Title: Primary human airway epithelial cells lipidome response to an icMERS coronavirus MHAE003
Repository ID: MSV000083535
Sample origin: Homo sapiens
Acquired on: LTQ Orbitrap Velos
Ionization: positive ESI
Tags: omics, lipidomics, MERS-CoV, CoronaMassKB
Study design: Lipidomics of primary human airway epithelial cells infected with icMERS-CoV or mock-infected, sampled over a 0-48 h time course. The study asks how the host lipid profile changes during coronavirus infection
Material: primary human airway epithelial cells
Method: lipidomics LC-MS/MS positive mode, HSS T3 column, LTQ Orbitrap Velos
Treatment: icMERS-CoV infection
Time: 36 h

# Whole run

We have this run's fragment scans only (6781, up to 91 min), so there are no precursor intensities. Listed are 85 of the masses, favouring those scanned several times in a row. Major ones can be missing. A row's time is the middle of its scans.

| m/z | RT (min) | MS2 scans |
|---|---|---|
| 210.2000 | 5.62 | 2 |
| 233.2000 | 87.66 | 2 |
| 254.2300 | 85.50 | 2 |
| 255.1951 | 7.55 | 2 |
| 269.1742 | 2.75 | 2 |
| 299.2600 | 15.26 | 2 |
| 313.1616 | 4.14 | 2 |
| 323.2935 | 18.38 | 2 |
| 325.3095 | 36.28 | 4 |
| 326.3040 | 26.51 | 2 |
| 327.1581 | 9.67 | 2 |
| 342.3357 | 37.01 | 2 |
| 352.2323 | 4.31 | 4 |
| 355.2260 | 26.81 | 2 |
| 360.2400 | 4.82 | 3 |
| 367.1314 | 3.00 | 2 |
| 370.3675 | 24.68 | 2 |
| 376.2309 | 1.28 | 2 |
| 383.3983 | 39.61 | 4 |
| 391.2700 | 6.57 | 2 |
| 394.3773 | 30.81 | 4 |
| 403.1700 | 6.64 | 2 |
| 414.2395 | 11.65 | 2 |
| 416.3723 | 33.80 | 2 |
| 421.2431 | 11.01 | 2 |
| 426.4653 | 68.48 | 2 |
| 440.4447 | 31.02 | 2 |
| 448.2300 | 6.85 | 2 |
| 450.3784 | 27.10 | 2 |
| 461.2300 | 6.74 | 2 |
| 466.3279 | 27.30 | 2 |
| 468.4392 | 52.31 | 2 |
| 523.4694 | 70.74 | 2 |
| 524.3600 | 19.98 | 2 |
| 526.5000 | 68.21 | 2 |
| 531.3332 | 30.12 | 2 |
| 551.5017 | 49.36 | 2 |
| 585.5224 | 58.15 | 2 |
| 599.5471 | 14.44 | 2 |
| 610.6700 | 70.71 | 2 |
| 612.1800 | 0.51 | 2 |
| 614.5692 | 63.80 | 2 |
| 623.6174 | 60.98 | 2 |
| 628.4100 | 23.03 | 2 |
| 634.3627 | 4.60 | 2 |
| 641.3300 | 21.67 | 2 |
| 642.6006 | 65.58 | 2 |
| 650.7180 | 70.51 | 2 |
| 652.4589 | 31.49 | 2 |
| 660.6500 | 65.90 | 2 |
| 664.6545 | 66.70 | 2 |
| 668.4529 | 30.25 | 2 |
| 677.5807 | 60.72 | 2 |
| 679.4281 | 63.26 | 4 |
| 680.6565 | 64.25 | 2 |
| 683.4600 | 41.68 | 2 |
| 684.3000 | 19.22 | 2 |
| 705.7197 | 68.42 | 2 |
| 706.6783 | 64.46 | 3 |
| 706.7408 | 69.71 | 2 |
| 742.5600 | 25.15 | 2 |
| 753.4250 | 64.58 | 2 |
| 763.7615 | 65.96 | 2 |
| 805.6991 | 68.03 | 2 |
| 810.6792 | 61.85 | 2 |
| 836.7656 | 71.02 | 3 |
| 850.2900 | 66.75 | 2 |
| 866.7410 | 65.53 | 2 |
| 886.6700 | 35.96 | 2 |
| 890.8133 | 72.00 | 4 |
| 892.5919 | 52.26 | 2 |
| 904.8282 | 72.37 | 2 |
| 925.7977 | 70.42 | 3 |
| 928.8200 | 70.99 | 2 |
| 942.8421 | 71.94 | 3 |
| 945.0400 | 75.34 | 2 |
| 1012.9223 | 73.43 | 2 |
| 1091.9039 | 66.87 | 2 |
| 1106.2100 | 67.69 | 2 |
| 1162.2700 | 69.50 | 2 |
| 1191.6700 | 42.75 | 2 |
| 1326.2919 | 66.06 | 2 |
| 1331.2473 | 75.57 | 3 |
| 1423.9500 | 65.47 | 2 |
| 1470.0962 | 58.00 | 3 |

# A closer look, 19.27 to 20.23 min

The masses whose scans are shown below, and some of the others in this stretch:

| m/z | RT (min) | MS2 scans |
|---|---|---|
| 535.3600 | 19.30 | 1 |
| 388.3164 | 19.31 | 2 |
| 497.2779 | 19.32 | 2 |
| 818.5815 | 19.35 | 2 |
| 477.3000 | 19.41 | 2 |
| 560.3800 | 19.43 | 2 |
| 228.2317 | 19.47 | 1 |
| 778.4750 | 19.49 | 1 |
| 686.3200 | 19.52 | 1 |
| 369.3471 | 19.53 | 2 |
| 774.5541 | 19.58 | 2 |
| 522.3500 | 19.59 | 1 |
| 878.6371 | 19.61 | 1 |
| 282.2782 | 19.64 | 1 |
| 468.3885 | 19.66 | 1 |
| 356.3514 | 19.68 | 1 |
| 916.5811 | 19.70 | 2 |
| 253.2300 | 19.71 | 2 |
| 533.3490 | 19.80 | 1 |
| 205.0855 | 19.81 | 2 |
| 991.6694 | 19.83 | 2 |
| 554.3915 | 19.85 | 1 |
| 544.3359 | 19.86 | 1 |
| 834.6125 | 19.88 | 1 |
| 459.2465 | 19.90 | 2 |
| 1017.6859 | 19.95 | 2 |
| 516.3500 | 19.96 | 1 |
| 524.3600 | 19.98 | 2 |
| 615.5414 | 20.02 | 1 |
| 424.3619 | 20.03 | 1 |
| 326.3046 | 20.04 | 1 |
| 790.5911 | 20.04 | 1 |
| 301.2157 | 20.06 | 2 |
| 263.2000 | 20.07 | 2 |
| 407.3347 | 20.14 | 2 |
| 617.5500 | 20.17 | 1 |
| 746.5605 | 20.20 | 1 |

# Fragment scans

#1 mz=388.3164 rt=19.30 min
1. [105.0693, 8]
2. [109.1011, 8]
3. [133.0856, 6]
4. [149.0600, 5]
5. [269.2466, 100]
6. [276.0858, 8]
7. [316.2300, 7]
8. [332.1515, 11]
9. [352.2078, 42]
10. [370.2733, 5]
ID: By mass alone: 109.1011 C8H13+, 105.0693 C8H9+.

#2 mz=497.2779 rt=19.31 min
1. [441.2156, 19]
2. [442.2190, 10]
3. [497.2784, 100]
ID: Likely formula C28H43O4P ([M+Na]+, ion C28H43NaO4P+). Confidence 0.86. Class: Organic phosphoric acids and derivatives. This ion alone may not settle the call.
Peaks:
- 441.2156: C24H35NaO4P+ (C4H8 lost)
- 497.2784: precursor

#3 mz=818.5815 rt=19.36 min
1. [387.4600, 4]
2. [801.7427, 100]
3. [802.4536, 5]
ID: The ion is C40H84NO15+. A better scan would help confirm this. Much of the strong signal is not assigned to this ion.

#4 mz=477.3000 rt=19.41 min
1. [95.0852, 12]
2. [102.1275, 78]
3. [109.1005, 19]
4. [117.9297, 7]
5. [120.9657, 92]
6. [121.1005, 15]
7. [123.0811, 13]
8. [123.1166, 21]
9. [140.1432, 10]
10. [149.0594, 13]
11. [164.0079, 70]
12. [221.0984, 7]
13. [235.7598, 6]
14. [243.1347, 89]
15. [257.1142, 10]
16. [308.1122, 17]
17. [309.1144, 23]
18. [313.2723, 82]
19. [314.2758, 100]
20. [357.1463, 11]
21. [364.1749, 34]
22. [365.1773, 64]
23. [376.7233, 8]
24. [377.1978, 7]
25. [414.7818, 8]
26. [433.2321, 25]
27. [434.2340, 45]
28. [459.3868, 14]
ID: By mass alone: 140.1432 C9H18N+, 123.1166 C9H15+, 123.0811 C8H11O+, 121.1005 C9H13+, 109.1005 C8H13+, 102.1275 C6H16N+, 95.0852 C7H11+.

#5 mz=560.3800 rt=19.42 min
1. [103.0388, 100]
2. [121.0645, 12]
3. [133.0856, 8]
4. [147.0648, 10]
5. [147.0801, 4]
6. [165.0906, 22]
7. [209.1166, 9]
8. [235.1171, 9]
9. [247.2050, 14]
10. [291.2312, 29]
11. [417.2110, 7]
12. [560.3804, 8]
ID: [M+NH4]+ of C29H50O9; a weak lead is CCCCCCCCCc1ccc(OCCOCCOCCOCCOCCOCCOCC(=O)O)cc1 or something close to it. Confidence 0.50.
Peaks:
- 103.0388: C4H7O3+
- 121.0645: C8H9O+
- 133.0856: C6H13O3+
- 147.0648: C6H11O4+
- 147.0801: C10H11O+
- 165.0906: C10H13O2+
- 209.1166: C12H17O3+
- 235.1171: C10H19O6+
- 247.2050: C17H27O+
- 291.2312: C19H31O2+
- 417.2110: C20H33O9+ (C9H21N lost)
- 560.3804: precursor
Chance of each structure for C29H50O9 [M+NH4]+:
- CCCCCCCCCc1ccc(OCCOCCOCCOCCOCCOCCOCC(=O)O)cc1: 20%
- CCC(C)CCC(CC)c1ccc(OCCOCCOCCOCCOCCOCCOCC(=O)O)cc1: 6%
- other: 74%

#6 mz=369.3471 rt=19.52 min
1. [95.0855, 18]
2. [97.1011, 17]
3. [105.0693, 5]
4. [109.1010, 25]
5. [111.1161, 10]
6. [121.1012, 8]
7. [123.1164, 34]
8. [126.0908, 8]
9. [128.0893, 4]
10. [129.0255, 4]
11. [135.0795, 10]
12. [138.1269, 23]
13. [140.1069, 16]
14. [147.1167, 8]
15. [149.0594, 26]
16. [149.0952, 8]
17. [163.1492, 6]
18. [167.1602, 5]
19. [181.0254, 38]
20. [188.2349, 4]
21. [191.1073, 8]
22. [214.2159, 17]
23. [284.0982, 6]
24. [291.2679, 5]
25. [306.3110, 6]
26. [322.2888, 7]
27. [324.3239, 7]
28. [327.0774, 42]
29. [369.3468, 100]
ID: By mass alone: 147.1167 C11H15+, 140.1069 C8H14NO+, 138.1269 C9H16N+, 123.1164 C9H15+, 121.1012 C9H13+, 111.1161 C8H15+, 109.1010 C8H13+, 105.0693 C8H9+, 97.1011 C7H13+, 95.0855 C7H11+.

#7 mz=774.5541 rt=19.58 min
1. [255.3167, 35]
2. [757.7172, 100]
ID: The ion is C38H80NO14+. A better scan would help confirm this. Much of the strong signal is not assigned to this ion.

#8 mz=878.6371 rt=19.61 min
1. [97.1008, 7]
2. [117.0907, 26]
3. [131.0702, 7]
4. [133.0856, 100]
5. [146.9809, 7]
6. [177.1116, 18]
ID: Likely formula C43H88O16 ([M+NH4]+, ion C43H92NO16+). Confidence 0.76. Class: Organooxygen compounds.
Peaks:
- 97.1008: C7H13+
- 117.0907: C6H13O2+
- 131.0702: C6H11O3+
- 133.0856: C6H13O3+
- 177.1116: C8H17O4+
Chance of each structure for C43H88O16 [M+NH4]+:
- CCCCCCCCCCCCCOCCOCCOCCOCCOCCOCCOCCOCCOCCOCCOCCOCCOCCOCCOCCO: 23%
- CC(C)CCCCCCCCCCOCCOCCOCCOCCOCCOCCOCCOCCOCCOCCOCCOCCOCCOCCOCCO: 12%
- other: 65%

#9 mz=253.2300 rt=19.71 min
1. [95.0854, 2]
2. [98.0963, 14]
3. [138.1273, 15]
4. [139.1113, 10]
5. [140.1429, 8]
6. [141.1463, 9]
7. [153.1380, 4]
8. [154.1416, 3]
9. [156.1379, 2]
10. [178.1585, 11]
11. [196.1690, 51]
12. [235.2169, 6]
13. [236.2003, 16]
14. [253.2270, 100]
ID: Unknown.

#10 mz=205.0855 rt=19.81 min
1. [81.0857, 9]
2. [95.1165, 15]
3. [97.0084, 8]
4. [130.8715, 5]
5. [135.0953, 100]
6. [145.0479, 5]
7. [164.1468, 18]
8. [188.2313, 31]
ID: The ion is C12H13O3+. A better scan would help confirm this. Much of the strong signal is not assigned to this ion.

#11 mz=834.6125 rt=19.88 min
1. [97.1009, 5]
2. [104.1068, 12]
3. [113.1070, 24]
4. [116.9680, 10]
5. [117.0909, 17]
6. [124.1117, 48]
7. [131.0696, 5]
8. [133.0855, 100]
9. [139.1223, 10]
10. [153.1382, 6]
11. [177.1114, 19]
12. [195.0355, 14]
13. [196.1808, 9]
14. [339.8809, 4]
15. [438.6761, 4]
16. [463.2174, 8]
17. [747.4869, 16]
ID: By mass alone: 153.1382 C9H17N2+, 139.1223 C8H15N2+, 124.1117 C8H14N+, 113.1070 C6H13N2+, 104.1068 C5H14NO+, 97.1009 C7H13+.

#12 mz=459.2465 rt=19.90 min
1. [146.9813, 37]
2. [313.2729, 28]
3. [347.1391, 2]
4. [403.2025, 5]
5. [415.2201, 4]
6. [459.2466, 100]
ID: [M+Na]+ of C21H41O7P; a weak lead is C=COP(=O)(O)OCC(O)COC(=O)CCCCCCCCCCCCCCC or something close to it. Confidence 0.51. Class: Glycerophospholipids.
Peaks:
- 146.9813: C2H5NaO4P+
- 313.2729: C19H37O3+ (C2H4NaO4P lost)
- 415.2201: C19H37NaO6P+ (C2H4O lost)
- 459.2466: precursor
Chance of each structure for C21H41O7P [M+Na]+:
- C=COP(=O)(O)OCC(O)COC(=O)CCCCCCCCCCCCCCC: 25%
- CCCCCCCCCCCCCCCC(=O)OCC(O)COP1(=O)OCCO1 (in silico): 10%
- other: 65%

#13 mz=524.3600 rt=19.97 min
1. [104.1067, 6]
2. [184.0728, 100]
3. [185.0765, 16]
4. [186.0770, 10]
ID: The ion is C26H53NO7P+. Confidence 0.92. Class: Glycerophospholipids. The selected precursor is its M+2 isotope peak.

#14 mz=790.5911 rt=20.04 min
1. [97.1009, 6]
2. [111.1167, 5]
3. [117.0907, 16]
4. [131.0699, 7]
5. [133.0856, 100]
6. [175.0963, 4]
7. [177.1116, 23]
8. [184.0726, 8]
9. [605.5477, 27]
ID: Likely formula C39H80O14 ([M+NH4]+, ion C39H84NO14+). Confidence 0.80. Class: Organooxygen compounds.
Peaks:
- 97.1009: C7H13+
- 111.1167: C8H15+
- 117.0907: C6H13O2+
- 131.0699: C6H11O3+
- 133.0856: C6H13O3+
- 175.0963: C8H15O4+
- 177.1116: C8H17O4+
Chance of each structure for C39H80O14 [M+NH4]+:
- CCCCCCCCCCCCCOCCOCCOCCOCCOCCOCCOCCOCCOCCOCCOCCOCCOCCO: 29%
- CC(C)CCCCCCCCCCOCCOCCOCCOCCOCCOCCOCCOCCOCCOCCOCCOCCOCCO: 11%
- other: 60%

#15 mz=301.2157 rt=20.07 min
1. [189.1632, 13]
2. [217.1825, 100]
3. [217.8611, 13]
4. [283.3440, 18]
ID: The ion is C20H29O2+. A better scan would help confirm this. Much of the strong signal is not assigned to this ion.

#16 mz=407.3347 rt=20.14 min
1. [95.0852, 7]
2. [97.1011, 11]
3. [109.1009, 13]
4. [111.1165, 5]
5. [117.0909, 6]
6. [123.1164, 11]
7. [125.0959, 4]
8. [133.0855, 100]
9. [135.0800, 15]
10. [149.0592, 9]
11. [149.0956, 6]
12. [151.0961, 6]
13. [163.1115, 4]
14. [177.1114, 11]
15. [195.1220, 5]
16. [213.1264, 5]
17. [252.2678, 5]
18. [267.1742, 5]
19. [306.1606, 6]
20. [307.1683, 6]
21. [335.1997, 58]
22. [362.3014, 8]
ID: Likely formula C22H46O6 ([M+H]+, ion C22H47O6+). Confidence 0.79. Class: Organooxygen compounds.
Peaks:
- 95.0852: C7H11+
- 97.1011: C7H13+
- 109.1009: C8H13+
- 111.1165: C8H15+
- 117.0909: C6H13O2+
- 123.1164: C9H15+
- 125.0959: C8H13O+
- 135.0800: C9H11O+
- 149.0956: C10H13O+
- 151.0961: C6H15O4+
- 163.1115: C11H15O+
- 195.1220: C8H19O5+
Chance of each structure for C22H46O6 [M+H]+:
- Laureth-5, CCCCCCCCCCCCOCCOCCOCCOCCOCCO: 20%
- other: 80%

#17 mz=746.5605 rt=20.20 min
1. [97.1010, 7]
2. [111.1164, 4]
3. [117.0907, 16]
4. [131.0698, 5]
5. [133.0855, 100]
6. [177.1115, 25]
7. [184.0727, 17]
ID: [M+NH4]+ of C37H76O13; a weak lead is CCCCCCCCCCCCCOCCOCCOCCOCCOCCOCCOCCOCCOCCOCCOCCOCCO or something close to it. Confidence 0.51. Class: Organooxygen compounds.
Peaks:
- 97.1010: C7H13+
- 111.1164: C8H15+
- 117.0907: C6H13O2+
- 131.0698: C6H11O3+
- 133.0855: C6H13O3+
- 177.1115: C8H17O4+
Chance of each structure for C37H76O13 [M+NH4]+:
- CCCCCCCCCCCCCOCCOCCOCCOCCOCCOCCOCCOCCOCCOCCOCCOCCO: 35%
- CC(C)CCCCCCCCCCOCCOCCOCCOCCOCCOCCOCCOCCOCCOCCOCCOCCO: 6%
- other: 59%

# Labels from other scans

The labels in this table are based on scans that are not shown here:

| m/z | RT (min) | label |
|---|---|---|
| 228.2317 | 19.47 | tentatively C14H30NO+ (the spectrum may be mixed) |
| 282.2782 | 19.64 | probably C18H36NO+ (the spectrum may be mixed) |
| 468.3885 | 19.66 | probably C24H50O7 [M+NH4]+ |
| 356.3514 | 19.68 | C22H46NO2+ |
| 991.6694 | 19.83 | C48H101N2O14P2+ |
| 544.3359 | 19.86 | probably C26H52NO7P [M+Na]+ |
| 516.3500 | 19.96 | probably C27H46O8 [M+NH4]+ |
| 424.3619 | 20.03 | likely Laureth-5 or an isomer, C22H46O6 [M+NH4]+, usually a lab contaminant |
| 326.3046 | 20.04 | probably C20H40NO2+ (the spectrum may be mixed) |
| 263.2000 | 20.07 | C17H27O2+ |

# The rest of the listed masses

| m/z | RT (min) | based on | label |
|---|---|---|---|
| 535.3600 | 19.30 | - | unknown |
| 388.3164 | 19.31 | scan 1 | unknown |
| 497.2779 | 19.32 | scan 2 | probably C28H43O4P [M+Na]+ |
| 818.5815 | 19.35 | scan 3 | probably C40H84NO15+ (the spectrum may be mixed) |
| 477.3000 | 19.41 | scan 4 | unknown |
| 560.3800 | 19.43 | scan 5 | tentatively CCCCCCCCCc1ccc(OCCOCCOCCOCCOCCOCCOCC(=O)O)cc1 or an isomer, C29H50O9 [M+NH4]+, usually a lab contaminant |
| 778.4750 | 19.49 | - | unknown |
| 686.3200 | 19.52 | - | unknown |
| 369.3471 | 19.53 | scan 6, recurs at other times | unknown (perhaps background, or a peak's tail) |
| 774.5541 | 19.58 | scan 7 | probably C38H80NO14+ (the spectrum may be mixed) |
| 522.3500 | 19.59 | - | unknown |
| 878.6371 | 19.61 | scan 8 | probably C43H88O16 [M+NH4]+ |
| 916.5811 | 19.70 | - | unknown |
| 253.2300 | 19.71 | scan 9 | unknown |
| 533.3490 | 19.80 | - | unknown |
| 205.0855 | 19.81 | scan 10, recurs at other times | probably C12H13O3+ (the spectrum may be mixed) (perhaps background, or a peak's tail) |
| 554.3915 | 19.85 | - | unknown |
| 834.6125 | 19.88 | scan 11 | unknown |
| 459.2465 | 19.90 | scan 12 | tentatively C=COP(=O)(O)OCC(O)COC(=O)CCCCCCCCCCCCCCC or an isomer, C21H41O7P [M+Na]+ |
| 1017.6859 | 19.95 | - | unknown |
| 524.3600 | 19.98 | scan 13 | perhaps an isotope peak of C26H53NO7P+ |
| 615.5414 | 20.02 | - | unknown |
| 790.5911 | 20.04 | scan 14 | probably C39H80O14 [M+NH4]+ |
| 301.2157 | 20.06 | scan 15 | probably C20H29O2+ (the spectrum may be mixed) |
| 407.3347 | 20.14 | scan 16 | probably C22H46O6 [M+H]+ |
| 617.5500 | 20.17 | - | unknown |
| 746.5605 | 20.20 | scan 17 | tentatively CCCCCCCCCCCCCOCCOCCOCCOCCOCCOCCOCCOCCOCCOCCOCCOCCO or an isomer, C37H76O13 [M+NH4]+, usually a lab contaminant |